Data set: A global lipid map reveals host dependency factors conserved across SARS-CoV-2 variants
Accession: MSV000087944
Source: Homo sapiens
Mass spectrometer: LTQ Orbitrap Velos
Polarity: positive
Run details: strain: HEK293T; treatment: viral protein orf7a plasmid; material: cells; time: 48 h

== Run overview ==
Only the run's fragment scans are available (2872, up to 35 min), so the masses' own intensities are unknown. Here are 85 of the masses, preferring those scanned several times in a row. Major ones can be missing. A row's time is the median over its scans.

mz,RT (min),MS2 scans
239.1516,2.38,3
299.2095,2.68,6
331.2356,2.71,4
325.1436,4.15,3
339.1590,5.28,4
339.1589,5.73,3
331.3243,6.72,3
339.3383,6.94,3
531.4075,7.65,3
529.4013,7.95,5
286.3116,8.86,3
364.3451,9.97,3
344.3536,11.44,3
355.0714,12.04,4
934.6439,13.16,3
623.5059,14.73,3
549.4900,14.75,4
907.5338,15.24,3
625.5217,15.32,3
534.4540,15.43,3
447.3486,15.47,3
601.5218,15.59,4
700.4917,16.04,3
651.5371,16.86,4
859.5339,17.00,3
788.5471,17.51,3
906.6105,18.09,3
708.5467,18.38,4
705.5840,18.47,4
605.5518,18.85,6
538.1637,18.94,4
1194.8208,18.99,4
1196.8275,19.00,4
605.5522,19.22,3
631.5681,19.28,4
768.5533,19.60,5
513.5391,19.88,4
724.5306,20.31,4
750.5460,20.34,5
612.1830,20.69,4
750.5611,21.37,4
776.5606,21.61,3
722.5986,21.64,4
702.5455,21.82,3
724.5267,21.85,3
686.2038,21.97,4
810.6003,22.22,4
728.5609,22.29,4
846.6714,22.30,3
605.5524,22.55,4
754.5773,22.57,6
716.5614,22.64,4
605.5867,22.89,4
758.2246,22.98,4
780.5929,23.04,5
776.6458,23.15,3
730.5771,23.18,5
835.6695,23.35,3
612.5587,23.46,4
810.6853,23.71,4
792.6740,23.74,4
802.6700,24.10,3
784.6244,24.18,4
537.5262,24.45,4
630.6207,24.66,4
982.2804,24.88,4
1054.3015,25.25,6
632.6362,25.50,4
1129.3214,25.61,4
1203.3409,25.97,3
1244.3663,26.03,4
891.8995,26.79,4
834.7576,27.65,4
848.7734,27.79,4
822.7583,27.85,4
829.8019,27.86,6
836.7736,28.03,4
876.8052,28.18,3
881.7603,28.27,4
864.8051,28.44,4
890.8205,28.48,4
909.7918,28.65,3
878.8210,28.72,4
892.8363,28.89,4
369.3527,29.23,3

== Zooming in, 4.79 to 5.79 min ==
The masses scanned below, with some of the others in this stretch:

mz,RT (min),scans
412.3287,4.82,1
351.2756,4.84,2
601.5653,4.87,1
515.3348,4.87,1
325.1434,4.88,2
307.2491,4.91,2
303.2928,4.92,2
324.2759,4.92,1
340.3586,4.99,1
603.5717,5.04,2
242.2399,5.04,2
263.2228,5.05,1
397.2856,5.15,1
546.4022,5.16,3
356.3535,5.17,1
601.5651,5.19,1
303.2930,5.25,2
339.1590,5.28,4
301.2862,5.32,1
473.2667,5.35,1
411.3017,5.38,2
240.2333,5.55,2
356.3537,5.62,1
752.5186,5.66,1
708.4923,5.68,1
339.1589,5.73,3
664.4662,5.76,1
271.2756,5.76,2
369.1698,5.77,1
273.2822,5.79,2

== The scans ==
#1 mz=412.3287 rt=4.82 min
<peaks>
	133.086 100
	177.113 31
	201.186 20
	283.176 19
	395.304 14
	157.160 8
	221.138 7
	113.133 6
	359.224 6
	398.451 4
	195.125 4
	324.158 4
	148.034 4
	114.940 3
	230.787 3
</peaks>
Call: Tentatively CCCCCCCCOCCOCCOCCOCCOCCOCCO (C20H42O7, [M+NH4]+). Class: Organooxygen compounds.
Fragment ions:
113.133: C8H17+
133.086: C6H13O3+
157.160: C10H21O+
177.113: C8H17O4+
201.186: C12H25O2+
221.138: C10H21O5+
283.176: C12H27O7+
Structure candidates for C20H42O7 [M+NH4]+, most likely first:
CCCCCCCCOCCOCCOCCOCCOCCOCCO (0.54)
not listed (0.46)

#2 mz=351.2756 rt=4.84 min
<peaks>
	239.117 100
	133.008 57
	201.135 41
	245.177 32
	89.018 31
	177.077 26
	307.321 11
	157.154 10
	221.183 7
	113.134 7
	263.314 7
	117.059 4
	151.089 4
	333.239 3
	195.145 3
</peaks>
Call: Composition C18H39O6+; not identified further. A better scan would help confirm this. Much of the strong signal is not assigned to this ion.

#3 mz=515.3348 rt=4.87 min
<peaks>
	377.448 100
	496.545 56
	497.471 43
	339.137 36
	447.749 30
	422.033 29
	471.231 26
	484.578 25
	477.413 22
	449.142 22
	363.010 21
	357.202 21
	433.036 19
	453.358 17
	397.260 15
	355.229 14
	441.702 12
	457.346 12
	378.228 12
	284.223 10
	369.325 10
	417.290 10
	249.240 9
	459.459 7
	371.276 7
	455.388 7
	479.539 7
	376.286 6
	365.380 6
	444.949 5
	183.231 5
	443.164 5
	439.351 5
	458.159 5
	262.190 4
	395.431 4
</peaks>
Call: Best ion formula, uncertain: C26H47N2O8+. Another ion of the same compound would help confirm this. Much of the strong signal is not assigned to this ion.

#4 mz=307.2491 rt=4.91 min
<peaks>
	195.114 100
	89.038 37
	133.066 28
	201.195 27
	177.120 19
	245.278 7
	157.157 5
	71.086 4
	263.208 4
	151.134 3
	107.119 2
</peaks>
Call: Composition C16H35O5+; not identified further. A better scan would help confirm this. Much of the strong signal is not assigned to this ion.

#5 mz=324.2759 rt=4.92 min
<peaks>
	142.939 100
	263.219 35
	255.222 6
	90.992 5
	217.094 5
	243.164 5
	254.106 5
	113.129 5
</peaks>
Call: Composition C16H38NO5+; not identified further. Another ion of the same compound would help confirm this. Much of the strong signal is not assigned to this ion.

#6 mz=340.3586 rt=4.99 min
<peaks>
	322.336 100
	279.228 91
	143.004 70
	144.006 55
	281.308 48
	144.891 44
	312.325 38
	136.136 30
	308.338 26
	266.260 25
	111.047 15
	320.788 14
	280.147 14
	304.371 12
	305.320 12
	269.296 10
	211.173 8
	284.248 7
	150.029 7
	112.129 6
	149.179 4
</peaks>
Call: Best ion formula, uncertain: C22H46NO+. Another ion of the same compound would help confirm this. Much of the strong signal is not assigned to this ion.

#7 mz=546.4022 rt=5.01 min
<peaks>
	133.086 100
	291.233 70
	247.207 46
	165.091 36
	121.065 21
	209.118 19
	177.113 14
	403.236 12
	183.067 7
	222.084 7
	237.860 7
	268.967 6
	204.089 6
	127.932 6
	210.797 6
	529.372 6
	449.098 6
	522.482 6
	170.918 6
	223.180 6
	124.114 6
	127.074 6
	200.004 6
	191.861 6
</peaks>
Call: [M+NH4]+ of C29H52O8; a weak lead is CCCCCCCCCc1ccc(OCCOCCOCCOCCOCCOCCOCCO)cc1 or something close to it.
Fragment ions:
121.065: C8H9O+
165.091: C10H13O2+
209.118: C12H17O3+
247.207: C17H27O+
291.233: C19H31O2+
403.236: C20H35O8+
Structure candidates for C29H52O8 [M+NH4]+, most likely first:
CCCCCCCCCc1ccc(OCCOCCOCCOCCOCCOCCOCCO)cc1 (0.21)
CCCCCCC(C)(C)c1ccc(OCCOCCOCCOCCOCCOCCOCCO)cc1 (0.17)
not listed (0.62)

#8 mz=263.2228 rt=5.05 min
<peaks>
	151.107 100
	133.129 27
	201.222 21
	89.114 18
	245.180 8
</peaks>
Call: Composition C14H31O4+; not identified further. A better scan would help confirm this. Much of the strong signal is not assigned to this ion.

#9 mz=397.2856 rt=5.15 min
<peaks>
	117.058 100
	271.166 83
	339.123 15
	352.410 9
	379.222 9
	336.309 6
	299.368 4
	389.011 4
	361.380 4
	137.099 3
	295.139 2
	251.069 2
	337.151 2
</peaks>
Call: Best ion formula, uncertain: C25H37N2O2+. A better scan would help confirm this.
Fragment ions:
117.058: C8H7N+•

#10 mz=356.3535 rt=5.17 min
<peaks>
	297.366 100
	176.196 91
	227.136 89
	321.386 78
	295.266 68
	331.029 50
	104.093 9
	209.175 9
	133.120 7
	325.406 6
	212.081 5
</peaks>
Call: Best ion formula, uncertain: C22H46NO2+. Much of the strong signal is not assigned to this ion.

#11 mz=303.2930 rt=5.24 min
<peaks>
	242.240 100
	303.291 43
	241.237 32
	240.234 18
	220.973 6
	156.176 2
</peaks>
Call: Best ion formula, uncertain: C17H37N2O2+. The selected precursor is its M+2 isotope peak.

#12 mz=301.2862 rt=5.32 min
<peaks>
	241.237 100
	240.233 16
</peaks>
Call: Best ion formula, uncertain: C17H37N2O2+. Much of the strong signal is not assigned to this ion.

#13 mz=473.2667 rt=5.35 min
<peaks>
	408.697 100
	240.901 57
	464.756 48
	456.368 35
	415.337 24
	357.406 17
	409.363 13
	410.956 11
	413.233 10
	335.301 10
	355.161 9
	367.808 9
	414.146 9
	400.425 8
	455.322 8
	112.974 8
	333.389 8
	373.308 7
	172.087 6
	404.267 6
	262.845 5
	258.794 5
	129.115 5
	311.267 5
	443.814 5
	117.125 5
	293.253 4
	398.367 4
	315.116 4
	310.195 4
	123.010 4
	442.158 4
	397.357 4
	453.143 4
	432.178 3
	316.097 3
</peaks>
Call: Best ion formula, uncertain: C26H37N2O6+. A better scan would help confirm this. Much of the strong signal is not assigned to this ion.

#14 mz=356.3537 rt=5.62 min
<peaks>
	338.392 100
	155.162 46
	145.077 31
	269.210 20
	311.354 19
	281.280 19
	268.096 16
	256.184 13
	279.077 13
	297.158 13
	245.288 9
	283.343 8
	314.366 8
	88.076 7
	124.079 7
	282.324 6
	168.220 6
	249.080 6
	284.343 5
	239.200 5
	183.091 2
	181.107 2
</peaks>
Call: Best ion formula, uncertain: C22H46NO2+. Much of the strong signal is not assigned to this ion.

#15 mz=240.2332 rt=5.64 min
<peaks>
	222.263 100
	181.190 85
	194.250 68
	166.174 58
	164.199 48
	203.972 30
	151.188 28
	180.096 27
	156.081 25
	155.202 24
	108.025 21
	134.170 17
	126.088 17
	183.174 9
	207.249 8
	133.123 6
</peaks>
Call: Best ion formula, uncertain: C15H30NO+. A better scan would help confirm this. Much of the strong signal is not assigned to this ion.

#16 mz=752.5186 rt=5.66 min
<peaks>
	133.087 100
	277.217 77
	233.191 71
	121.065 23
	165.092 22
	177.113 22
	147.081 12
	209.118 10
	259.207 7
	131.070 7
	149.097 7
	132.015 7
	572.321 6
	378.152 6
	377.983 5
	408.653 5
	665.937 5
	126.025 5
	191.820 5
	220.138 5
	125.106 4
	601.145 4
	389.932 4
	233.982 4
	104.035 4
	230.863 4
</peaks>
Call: [M+NH4]+ of C38H70O13; a weak lead is CC(C)(C)CC(C)(C)c1ccc(OCCOCCOCCOCCOCCOCCOCCOCCOCCOCCOCCOCCO)cc1 or something close to it.
Fragment ions:
121.065: C8H9O+
131.070: C6H11O3+
133.087: C6H13O3+
147.081: C10H11O+
149.097: C10H13O+
165.092: C10H13O2+
177.113: C8H17O4+
209.118: C12H17O3+
233.191: C16H25O+
259.207: C18H27O+
277.217: C18H29O2+
Structure candidates for C38H70O13 [M+NH4]+, most likely first:
CC(C)(C)CC(C)(C)c1ccc(OCCOCCOCCOCCOCCOCCOCCOCCOCCOCCOCCOCCO)cc1 (0.42)
CCCCCCCCc1ccc(OCCOCCOCCOCCOCCOCCOCCOCCOCCOCCOCCOCCO)cc1 (0.17)
not listed (0.41)

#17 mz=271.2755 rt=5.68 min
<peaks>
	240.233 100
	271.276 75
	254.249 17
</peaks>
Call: [M+H]+ of C16H34N2O; a weak lead is N-[3-(methylamino)propyl]dodecanamide, CCCCCCCCCCCC(=O)NCCCNC or something close to it.
Fragment ions:
240.233: C15H30NO+ loss of CH5N
254.249: C16H32NO+ loss of NH3
271.276: C16H35N2O+ precursor

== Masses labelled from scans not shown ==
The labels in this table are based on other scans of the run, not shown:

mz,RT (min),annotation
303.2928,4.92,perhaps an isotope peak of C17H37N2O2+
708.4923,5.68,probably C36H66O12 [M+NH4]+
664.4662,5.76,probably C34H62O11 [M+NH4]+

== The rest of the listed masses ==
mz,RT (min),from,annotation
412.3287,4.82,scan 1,"tentatively CCCCCCCCOCCOCCOCCOCCOCCOCCO, C20H42O7 [M+NH4]+, usually a lab contaminant"
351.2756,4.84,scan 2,probably C18H39O6+ (the spectrum may be mixed)
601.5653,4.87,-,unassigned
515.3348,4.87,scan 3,tentatively C26H47N2O8+ (the spectrum may be mixed)
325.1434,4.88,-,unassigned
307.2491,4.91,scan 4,probably C16H35O5+ (the spectrum may be mixed)
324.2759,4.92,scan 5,probably C16H38NO5+ (the spectrum may be mixed)
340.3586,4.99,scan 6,tentatively C22H46NO+ (the spectrum may be mixed)
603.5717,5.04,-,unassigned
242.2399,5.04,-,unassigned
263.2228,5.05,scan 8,probably C14H31O4+ (the spectrum may be mixed)
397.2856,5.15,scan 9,tentatively C25H37N2O2+
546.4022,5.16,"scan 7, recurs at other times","tentatively CCCCCCCCCc1ccc(OCCOCCOCCOCCOCCOCCOCCO)cc1 or an isomer, C29H52O8 [M+NH4]+, usually a lab contaminant (perhaps background, or a peak's tail)"
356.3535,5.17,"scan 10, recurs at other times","tentatively C22H46NO2+ (the spectrum may be mixed) (perhaps background, or a peak's tail)"
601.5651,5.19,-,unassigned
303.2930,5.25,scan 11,perhaps an isotope peak of C17H37N2O2+
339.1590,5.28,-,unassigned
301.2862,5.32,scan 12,tentatively C17H37N2O2+ (the spectrum may be mixed)
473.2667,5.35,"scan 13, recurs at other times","tentatively C26H37N2O6+ (the spectrum may be mixed) (perhaps background, or a peak's tail)"
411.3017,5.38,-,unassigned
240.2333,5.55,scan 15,tentatively C15H30NO+ (the spectrum may be mixed)
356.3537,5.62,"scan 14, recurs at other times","tentatively C22H46NO2+ (the spectrum may be mixed) (perhaps background, or a peak's tail)"
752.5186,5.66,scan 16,"tentatively CC(C)(C)CC(C)(C)c1ccc(OCCOCCOCCOCCOCCOCCOCCOCCOCCOCCOCCOCCO)cc1 or an isomer, C38H70O13 [M+NH4]+, usually a lab contaminant"
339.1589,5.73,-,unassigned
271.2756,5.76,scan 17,"tentatively N-[3-(methylamino)propyl]dodecanamide or an isomer, C16H34N2O [M+H]+, usually a lab contaminant"
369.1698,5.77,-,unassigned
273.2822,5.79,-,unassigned